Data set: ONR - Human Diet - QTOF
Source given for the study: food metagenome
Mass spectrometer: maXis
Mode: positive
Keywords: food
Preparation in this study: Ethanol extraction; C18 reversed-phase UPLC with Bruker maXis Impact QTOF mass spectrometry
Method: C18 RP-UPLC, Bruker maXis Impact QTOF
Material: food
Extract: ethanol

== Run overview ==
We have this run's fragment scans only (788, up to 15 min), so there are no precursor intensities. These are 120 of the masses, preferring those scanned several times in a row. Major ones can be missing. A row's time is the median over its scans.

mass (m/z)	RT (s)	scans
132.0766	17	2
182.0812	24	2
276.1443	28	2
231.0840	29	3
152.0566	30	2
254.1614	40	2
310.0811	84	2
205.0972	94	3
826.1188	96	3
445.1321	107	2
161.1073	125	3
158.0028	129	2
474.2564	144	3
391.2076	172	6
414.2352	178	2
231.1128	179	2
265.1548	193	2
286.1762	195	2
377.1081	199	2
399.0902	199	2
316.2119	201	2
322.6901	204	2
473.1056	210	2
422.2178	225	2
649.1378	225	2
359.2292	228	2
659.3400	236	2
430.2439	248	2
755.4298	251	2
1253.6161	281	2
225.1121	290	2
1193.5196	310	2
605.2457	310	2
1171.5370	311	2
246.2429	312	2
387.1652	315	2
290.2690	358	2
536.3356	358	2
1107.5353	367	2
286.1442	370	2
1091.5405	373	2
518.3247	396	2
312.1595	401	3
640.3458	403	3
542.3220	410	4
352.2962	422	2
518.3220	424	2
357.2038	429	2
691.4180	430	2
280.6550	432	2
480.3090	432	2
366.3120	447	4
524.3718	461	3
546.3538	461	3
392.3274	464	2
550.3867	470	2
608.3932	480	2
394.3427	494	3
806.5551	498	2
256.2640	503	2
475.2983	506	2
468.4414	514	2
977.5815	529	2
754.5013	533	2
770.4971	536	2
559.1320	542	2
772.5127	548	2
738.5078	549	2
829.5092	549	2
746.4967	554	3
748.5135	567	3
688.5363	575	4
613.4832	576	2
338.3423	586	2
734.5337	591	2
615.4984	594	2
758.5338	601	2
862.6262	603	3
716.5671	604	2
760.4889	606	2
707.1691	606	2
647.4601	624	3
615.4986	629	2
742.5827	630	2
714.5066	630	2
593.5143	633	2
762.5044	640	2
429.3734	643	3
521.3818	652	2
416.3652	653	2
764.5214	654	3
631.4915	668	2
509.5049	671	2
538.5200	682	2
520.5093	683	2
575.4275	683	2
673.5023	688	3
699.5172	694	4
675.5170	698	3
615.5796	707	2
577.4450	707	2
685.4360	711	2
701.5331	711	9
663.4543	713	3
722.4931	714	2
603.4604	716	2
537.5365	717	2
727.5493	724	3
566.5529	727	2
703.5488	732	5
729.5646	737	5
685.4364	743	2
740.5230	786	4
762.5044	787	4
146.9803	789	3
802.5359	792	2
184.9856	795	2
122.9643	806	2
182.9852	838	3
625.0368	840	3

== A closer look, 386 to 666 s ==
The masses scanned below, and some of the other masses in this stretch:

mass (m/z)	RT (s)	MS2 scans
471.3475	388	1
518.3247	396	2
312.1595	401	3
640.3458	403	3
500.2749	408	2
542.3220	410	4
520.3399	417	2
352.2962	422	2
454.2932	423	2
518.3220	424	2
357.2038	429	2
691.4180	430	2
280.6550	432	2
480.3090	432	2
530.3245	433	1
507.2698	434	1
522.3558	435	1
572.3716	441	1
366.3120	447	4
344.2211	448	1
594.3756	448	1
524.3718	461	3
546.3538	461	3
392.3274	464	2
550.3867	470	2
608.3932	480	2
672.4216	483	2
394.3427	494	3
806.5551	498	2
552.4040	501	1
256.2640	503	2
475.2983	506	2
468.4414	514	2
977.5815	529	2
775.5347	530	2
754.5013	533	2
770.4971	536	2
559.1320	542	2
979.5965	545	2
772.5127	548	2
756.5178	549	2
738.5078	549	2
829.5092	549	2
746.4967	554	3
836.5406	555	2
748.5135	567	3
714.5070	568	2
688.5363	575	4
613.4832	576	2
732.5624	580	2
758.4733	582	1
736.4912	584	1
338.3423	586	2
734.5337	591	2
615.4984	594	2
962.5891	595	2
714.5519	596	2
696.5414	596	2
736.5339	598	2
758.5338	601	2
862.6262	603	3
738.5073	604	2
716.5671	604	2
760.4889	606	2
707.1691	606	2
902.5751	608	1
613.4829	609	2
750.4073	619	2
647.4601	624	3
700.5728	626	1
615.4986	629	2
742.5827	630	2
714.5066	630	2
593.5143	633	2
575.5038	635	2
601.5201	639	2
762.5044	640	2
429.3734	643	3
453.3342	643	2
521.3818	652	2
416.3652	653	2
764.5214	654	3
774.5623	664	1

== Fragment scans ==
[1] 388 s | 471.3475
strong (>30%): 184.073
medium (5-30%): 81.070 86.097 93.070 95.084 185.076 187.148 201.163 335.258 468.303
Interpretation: Ranked ion formulas (unconfirmed): C30H47O4+ 0.59. If right, neutral C30H46O4, [M+H]+. If C30H47O4+: fragment formulas: 335.258 C21H35O3+, 201.163 C15H21+, 187.148 C14H19+, 93.070 C7H9+, 81.070 C6H9+.

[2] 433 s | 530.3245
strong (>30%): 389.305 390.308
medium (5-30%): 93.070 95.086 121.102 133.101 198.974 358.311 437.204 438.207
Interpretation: Fragments are those of a lysophosphatidylethanolamine. Mass fits LPE 22:4, C27H48NO7P, as [M+H]+.
Fragment ions:
  389.305 C25H41O3+
  358.311 C24H40NO+
  133.101 C10H13+
  95.086 C7H11+
  93.070 C7H9+

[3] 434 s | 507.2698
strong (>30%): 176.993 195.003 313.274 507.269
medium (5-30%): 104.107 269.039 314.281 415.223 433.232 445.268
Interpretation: [M+Na]+ of LPG 16:0, C22H45O9P.
Fragment ions:
  507.269 precursor
  445.268 C21H43NaO6P+ loss of CH2O3
  433.232 C19H39NaO7P+ loss of C3H6O2
  313.274 C19H37O3+
  195.003 C3H9NaO6P+
  176.993 C3H7NaO5P+

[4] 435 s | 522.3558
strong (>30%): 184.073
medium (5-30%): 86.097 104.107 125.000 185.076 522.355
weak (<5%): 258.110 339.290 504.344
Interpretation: Level 3: LPC 18:1 | C26H52NO7P | [M+H]+.
Fragment ions:
  522.355 precursor
  504.344 C26H51NO6P+ loss of H2O
  184.073 C5H15NO4P+
  125.000 C2H6O4P+
  104.107 C5H14NO+
  86.097 C5H12N+

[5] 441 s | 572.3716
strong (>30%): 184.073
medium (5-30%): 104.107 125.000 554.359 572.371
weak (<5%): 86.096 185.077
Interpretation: LPC 22:4, C30H54NO7P, [M+H]+; lysophosphatidylcholine by its class-specific fragments. The chain is known only by its carbons and double bonds.
Fragment ions:
  572.371 precursor
  184.073 C5H15NO4P+
  125.000 C2H6O4P+
  104.107 C5H14NO+

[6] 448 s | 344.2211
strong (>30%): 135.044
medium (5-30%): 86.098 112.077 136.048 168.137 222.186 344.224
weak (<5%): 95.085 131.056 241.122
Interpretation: Best ion formula, uncertain: C21H30NO3+. A better scan would help confirm this.
Fragment ions:
  344.224 precursor
  222.186 C14H24NO+
  168.137 C10H18NO+
  135.044 C8H7O2+

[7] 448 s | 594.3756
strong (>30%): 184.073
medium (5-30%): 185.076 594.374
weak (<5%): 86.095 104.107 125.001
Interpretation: Tentatively the lipid PC 21:1;O (C29H56NO9P, [M+H]+).
Fragment ions:
  594.374 precursor
  184.073 C5H15NO4P+
  125.001 C2H6O4P+

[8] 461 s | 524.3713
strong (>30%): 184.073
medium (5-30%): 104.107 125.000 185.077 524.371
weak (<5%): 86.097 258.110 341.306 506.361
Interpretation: Fragments are those of a lysophosphatidylcholine. Mass fits LPC 18:0, C26H54NO7P, as [M+H]+.
Fragment ions:
  524.371 precursor
  506.361 C26H53NO6P+ loss of H2O
  341.306 C21H41O3+
  184.073 C5H15NO4P+
  125.000 C2H6O4P+
  104.107 C5H14NO+
  86.097 C5H12N+

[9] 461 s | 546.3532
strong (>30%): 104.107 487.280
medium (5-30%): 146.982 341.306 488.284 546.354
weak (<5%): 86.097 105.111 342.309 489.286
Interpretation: Appears at about the same time as scan 8, and together they fit one molecule, C26H54NO7P, as [M+H]+ there and [M+Na]+ here. LPC 18:0, C26H54NO7P, [M+Na]+ (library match).
Fragment ions:
  546.354 precursor
  487.280 C23H45NaO7P+ loss of C3H9N
  341.306 C21H41O3+
  146.982 C2H5NaO4P+
  104.107 C5H14NO+
  86.097 C5H12N+

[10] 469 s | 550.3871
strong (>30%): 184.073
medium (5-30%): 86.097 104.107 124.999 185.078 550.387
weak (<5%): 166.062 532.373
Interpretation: [M+H]+ of LPC 20:1, C28H56NO7P (rule-based lipid annotation).
Fragment ions:
  550.387 precursor
  184.073 C5H15NO4P+
  124.999 C2H6O4P+
  104.107 C5H14NO+
  86.097 C5H12N+

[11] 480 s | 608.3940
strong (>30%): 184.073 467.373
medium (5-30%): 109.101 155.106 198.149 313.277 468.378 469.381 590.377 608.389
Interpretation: Composition C30H59NO9P+; not identified further.
Fragment ions:
  608.389 precursor
  467.373 C28H51O5+
  198.149 C11H20NO2+
  184.073 C5H15NO4P+
  155.106 C9H15O2+
  109.101 C8H13+

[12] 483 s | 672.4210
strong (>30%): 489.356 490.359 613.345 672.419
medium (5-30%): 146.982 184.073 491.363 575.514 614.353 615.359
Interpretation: [M+Na]+ of PC 25:1;O, C33H64NO9P.
Fragment ions:
  672.419 precursor
  489.356 C28H50NaO5+
  146.982 C2H5NaO4P+

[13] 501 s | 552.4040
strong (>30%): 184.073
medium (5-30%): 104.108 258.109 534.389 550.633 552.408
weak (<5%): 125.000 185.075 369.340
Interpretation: Level 3: LPC 20:0 | C28H58NO7P | [M+H]+.
Fragment ions:
  552.408 precursor
  258.109 C8H21NO6P+
  184.073 C5H15NO4P+

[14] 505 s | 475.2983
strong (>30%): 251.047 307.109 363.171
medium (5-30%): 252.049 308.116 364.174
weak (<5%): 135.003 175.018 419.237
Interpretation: C28H44O4P+; most likely C28H43O4P as [M+H]+. No structure assigned.
Fragment ions:
  363.171 C20H28O4P+
  308.116 C16H21O4P+•
  307.109 C16H20O4P+
  251.047 C12H12O4P+

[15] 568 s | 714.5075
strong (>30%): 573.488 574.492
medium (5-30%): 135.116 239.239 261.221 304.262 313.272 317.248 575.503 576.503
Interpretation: PE 34:3, C39H72NO8P, [M+H]+; phosphatidylethanolamine by its class-specific fragments.
Fragment ions:
  575.503 C37H67O4+
  573.488 C37H65O4+
  317.248 C21H33O2+
  261.221 C18H29O+
  135.116 C10H15+

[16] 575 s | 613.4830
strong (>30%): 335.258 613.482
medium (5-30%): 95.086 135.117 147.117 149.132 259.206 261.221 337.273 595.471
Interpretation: C39H65O5+; most likely C39H64O5 as [M+H]+. No structure assigned.
Fragment ions:
  613.482 precursor
  595.471 C39H63O4+ loss of H2O
  337.273 C21H37O3+
  335.258 C21H35O3+
  261.221 C18H29O+
  259.206 C18H27O+
  149.132 C11H17+
  147.117 C11H15+
  135.117 C10H15+
  95.086 C7H11+

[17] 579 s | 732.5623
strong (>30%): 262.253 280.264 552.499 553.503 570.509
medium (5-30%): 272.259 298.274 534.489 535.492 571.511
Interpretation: C40H78NO10+; most likely C40H77NO10 as [M+H]+. No structure assigned. Likely class: Sphingolipids.
Fragment ions:
  570.509 C34H68NO5+
  552.499 C34H66NO4+
  534.489 C34H64NO3+
  298.274 C18H36NO2+
  280.264 C18H34NO+
  272.259 C16H34NO2+
  262.253 C18H32N+

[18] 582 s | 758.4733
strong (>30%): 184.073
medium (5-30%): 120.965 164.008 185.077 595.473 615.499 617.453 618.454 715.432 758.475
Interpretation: Best ion formula, uncertain: C41H70NNaO8P+.
Fragment ions:
  758.475 precursor
  715.432 C39H65NaO8P+ loss of C2H5N
  615.499 C39H67O5+
  595.473 C39H63O4+
  164.008 C2H8NNaO4P+

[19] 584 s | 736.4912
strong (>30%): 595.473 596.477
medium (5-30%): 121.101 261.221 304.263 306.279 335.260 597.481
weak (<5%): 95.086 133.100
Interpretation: Lipid: PE 36:6 (C41H70NO8P, [M+H]+).
Fragment ions:
  595.473 C39H63O4+
  306.279 C20H36NO+
  304.263 C20H34NO+
  261.221 C18H29O+
  133.100 C10H13+
  121.101 C9H13+
  95.086 C7H11+

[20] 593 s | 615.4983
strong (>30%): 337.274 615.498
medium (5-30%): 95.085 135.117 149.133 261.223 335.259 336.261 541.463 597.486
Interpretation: Best ion formula, uncertain: C39H67O5+.
Fragment ions:
  615.498 precursor
  597.486 C39H65O4+ loss of H2O
  541.463 C36H61O3+ loss of C3H6O2
  337.274 C21H37O3+
  335.259 C21H35O3+
  149.133 C11H17+
  135.117 C10H15+
  95.085 C7H11+

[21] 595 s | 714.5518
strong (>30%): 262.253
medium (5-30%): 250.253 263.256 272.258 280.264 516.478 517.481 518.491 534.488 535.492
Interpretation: Tentatively the lipid HexCer 34:2;O3 (C40H75NO9, [M+H]+).
Fragment ions:
  534.488 C34H64NO3+
  516.478 C34H62NO2+
  280.264 C18H34NO+
  272.258 C16H34NO2+
  262.253 C18H32N+
  250.253 C17H32N+

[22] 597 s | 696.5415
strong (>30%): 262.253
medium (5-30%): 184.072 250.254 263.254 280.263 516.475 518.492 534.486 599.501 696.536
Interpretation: Appears at about the same time as scan 21, and the two masses fit one molecule, C40H75NO9, as [M+H]+ there and [M+H-H2O]+ here. That would make the ion C40H74NO8+.
Fragment ions:
  518.492 C34H64NO2+
  280.263 C18H34NO+
  262.253 C18H32N+
  250.254 C17H32N+

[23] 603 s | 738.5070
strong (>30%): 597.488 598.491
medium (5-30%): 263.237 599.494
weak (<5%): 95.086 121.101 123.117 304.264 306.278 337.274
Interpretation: Level 3: PE 36:5 | C41H72NO8P | [M+H]+.
Fragment ions:
  597.488 C39H65O4+
  263.237 C18H31O+
  121.101 C9H13+

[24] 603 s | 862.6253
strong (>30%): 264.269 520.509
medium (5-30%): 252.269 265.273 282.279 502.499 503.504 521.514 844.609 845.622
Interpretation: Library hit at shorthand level: Hex2Cer 18:1;O2/16:0 | C46H87NO13 | [M+H]+.
Fragment ions:
  520.509 C34H66NO2+
  502.499 C34H64NO+
  282.279 C18H36NO+
  264.269 C18H34N+
  252.269 C17H34N+

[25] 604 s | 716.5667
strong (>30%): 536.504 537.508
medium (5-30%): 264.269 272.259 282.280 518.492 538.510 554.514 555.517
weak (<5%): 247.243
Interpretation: C40H78NO9+; most likely C40H77NO9 as [M+H]+. No structure assigned.
Fragment ions:
  554.514 C34H68NO4+
  536.504 C34H66NO3+
  518.492 C34H64NO2+
  272.259 C16H34NO2+
  264.269 C18H34N+

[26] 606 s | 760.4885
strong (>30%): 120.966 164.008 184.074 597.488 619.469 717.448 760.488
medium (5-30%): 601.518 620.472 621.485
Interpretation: Elutes with scan 23, and together they fit one molecule, C41H72NO8P, as [M+H]+ there and [M+Na]+ here. So this ion is probably C41H72NNaO8P+.
Fragment ions:
  760.488 precursor
  717.448 C39H67NaO8P+ loss of C2H5N
  619.469 C39H64NaO4+
  597.488 C39H65O4+
  164.008 C2H8NNaO4P+

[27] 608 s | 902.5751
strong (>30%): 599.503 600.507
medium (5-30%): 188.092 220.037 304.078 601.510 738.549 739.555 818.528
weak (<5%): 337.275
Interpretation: Composition C47H85NO13P+; not identified further.
Fragment ions:
  599.503 C39H67O4+
  337.275 C21H37O3+
  220.037 C7H11NO5P+
  188.092 C8H14NO4+

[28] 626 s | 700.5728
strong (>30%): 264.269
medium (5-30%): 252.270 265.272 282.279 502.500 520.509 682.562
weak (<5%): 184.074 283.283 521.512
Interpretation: Lipid: HexCer 18:1;O2/16:0 (C40H77NO8, [M+H]+). Double-bond positions are not determined.
Fragment ions:
  682.562 C40H76NO7+ loss of H2O
  520.509 C34H66NO2+
  502.500 C34H64NO+
  282.279 C18H36NO+
  264.269 C18H34N+
  252.270 C17H34N+

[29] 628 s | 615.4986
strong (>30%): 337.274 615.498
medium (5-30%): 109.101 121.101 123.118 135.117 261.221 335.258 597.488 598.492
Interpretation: Best ion formula, uncertain: C39H67O5+.
Fragment ions:
  615.498 precursor
  597.488 C39H65O4+ loss of H2O
  337.274 C21H37O3+
  335.258 C21H35O3+
  261.221 C18H29O+
  135.117 C10H15+
  123.118 C9H15+
  121.101 C9H13+
  109.101 C8H13+

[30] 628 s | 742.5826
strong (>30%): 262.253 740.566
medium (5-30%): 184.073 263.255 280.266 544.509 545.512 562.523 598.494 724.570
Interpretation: C42H80NO9+; most likely C42H79NO9 as [M+H]+. No structure assigned.
Fragment ions:
  544.509 C36H66NO2+
  262.253 C18H32N+

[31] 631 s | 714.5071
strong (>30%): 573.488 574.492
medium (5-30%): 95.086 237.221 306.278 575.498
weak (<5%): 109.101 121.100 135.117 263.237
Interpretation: phosphatidylethanolamine; PE 34:3; C39H72NO8P; [M+H]+.
Fragment ions:
  573.488 C37H65O4+
  263.237 C18H31O+
  237.221 C16H29O+
  135.117 C10H15+
  95.086 C7H11+

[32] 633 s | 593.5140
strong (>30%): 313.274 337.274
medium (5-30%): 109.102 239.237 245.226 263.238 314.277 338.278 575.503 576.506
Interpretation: C37H69O5+; most likely C37H68O5 as [M+H]+. No structure assigned.
Fragment ions:
  575.503 C37H67O4+ loss of H2O
  337.274 C21H37O3+
  313.274 C19H37O3+
  245.226 C18H29+
  239.237 C16H31O+
  109.102 C8H13+

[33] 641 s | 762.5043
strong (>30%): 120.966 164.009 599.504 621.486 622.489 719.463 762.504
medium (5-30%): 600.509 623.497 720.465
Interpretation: Composition C41H74NNaO8P+; not identified further.
Fragment ions:
  762.504 precursor
  719.463 C39H69NaO8P+ loss of C2H5N
  599.504 C39H67O4+
  164.009 C2H8NNaO4P+

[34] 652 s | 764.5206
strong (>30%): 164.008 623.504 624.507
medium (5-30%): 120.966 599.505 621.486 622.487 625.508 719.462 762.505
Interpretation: Fragments are those of a phosphatidylethanolamine. Mass fits PE 38:6, C43H74NO8P, as [M+H]+. Only the total of carbons and double bonds is known.
Fragment ions:
  719.462 C41H68O8P+ loss of C2H7N
  623.504 C41H67O4+
  621.486 C34H70O7P+
  599.505 C39H67O4+

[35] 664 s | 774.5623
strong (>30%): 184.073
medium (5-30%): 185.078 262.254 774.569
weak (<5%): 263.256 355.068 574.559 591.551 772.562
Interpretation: C42H81NO9P+; most likely C42H80NO9P as [M+H]+. No structure assigned. Likely class: Glycerophospholipids.
Fragment ions:
  262.254 C18H32N+
  184.073 C5H15NO4P+

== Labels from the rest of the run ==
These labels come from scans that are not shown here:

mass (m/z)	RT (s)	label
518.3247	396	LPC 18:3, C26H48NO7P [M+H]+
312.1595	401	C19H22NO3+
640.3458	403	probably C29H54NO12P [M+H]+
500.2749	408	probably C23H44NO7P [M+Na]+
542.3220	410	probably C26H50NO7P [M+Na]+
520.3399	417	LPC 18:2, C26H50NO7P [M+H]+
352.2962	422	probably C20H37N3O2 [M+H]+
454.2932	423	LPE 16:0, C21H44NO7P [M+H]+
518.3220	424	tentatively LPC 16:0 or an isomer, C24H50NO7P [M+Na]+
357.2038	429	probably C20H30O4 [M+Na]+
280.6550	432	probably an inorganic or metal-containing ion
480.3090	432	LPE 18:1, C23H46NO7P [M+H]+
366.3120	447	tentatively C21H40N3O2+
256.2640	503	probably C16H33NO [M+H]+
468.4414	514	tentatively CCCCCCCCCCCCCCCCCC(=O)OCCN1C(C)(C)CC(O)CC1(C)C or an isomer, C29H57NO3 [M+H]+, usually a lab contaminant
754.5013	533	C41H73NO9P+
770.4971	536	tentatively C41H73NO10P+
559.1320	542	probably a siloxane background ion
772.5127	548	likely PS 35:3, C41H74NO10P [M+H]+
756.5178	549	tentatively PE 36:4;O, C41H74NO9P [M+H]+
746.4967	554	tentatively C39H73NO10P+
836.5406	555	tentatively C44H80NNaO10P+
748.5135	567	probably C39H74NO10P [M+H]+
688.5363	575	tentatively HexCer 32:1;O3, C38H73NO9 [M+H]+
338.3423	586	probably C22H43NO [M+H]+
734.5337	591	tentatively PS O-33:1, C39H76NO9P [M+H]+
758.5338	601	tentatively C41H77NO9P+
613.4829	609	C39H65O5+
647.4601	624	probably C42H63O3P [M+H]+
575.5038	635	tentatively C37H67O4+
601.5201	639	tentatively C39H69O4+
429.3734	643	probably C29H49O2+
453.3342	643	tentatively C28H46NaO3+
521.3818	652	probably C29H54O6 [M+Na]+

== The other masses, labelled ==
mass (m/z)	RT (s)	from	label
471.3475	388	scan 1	unknown
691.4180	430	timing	probably [2M+Na]+ of the molecule that gives 357.2038 (C20H30O4)
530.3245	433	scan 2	LPE 22:4, C27H48NO7P [M+H]+
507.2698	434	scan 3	LPG 16:0, C22H45O9P [M+Na]+
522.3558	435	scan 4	LPC 18:1, C26H52NO7P [M+H]+
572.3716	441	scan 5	LPC 22:4, C30H54NO7P [M+H]+
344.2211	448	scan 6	tentatively C21H30NO3+
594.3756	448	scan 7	tentatively PC 21:1;O, C29H56NO9P [M+H]+
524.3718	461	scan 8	LPC 18:0, C26H54NO7P [M+H]+
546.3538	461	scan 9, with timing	probably [M+Na]+ of the molecule that gives 524.3718 (LPC 18:0)
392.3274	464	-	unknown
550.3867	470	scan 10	LPC 20:1, C28H56NO7P [M+H]+
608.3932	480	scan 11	C30H59NO9P+
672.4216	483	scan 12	PC 25:1;O, C33H64NO9P [M+Na]+
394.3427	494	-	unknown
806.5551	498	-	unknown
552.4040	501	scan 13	LPC 20:0, C28H58NO7P [M+H]+
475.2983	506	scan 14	probably C28H43O4P [M+H]+
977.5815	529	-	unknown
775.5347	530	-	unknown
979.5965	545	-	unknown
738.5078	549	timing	probably [M+H-H2O]+ of the molecule that gives 756.5178 (tentatively PE 36:4;O)
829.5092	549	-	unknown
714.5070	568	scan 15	PE 34:3, C39H72NO8P [M+H]+
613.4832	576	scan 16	probably C39H64O5 [M+H]+
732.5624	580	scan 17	probably C40H77NO10 [M+H]+
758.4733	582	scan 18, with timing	probably [M+Na]+ of the molecule that gives 736.4912 (PE 36:6)
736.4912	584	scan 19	PE 36:6, C41H70NO8P [M+H]+
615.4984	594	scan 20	tentatively C39H67O5+
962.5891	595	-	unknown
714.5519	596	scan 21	tentatively HexCer 34:2;O3, C40H75NO9 [M+H]+
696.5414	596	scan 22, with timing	probably [M+H-H2O]+ of the molecule that gives 714.5519 (tentatively HexCer 34:2;O3)
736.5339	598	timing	probably [M+Na]+ of the molecule that gives 714.5519 (tentatively HexCer 34:2;O3)
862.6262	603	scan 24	putatively Hex2Cer 18:1;O2/16:0, C46H87NO13 [M+H]+
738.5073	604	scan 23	PE 36:5, C41H72NO8P [M+H]+
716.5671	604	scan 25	probably C40H77NO9 [M+H]+
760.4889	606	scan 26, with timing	probably [M+Na]+ of the molecule that gives 738.5073 (PE 36:5)
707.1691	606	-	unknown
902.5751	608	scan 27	C47H85NO13P+
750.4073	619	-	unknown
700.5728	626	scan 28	HexCer 18:1;O2/16:0, C40H77NO8 [M+H]+
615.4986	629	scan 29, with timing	tentatively C39H67O5+, though it may just be [M+Na]+ of the molecule that gives 593.5143 (C37H68O5)
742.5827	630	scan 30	probably C42H79NO9 [M+H]+
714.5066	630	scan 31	PE 34:3, C39H72NO8P [M+H]+
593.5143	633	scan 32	probably C37H68O5 [M+H]+
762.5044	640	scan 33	C41H74NNaO8P+
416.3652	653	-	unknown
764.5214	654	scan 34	PE 38:6, C43H74NO8P [M+H]+
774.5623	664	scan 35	probably C42H80NO9P [M+H]+

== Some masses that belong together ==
- At 429 s, 2 masses probably come from one molecule, C20H30O4: 357.2038 [M+Na]+ and 691.4180 [2M+Na]+.
- At 461 s, 2 masses probably come from one molecule, LPC 18:0 (C26H54NO7P): 524.3718 [M+H]+ and 546.3538 [M+Na]+.
- At 549 s, 2 masses probably come from one molecule, tentatively PE 36:4;O (C41H74NO9P): 756.5178 [M+H]+ and 738.5078 [M+H-H2O]+.
- At 584 s, 2 masses probably come from one molecule, PE 36:6 (C41H70NO8P): 736.4912 [M+H]+ and 758.4733 [M+Na]+.
- At 596 s, 3 masses probably come from one molecule, tentatively HexCer 34:2;O3 (C40H75NO9): 714.5519 [M+H]+, 736.5339 [M+Na]+ and 696.5414 [M+H-H2O]+.
- At 604 s, 2 masses probably come from one molecule, PE 36:5 (C41H72NO8P): 738.5073 [M+H]+ and 760.4889 [M+Na]+.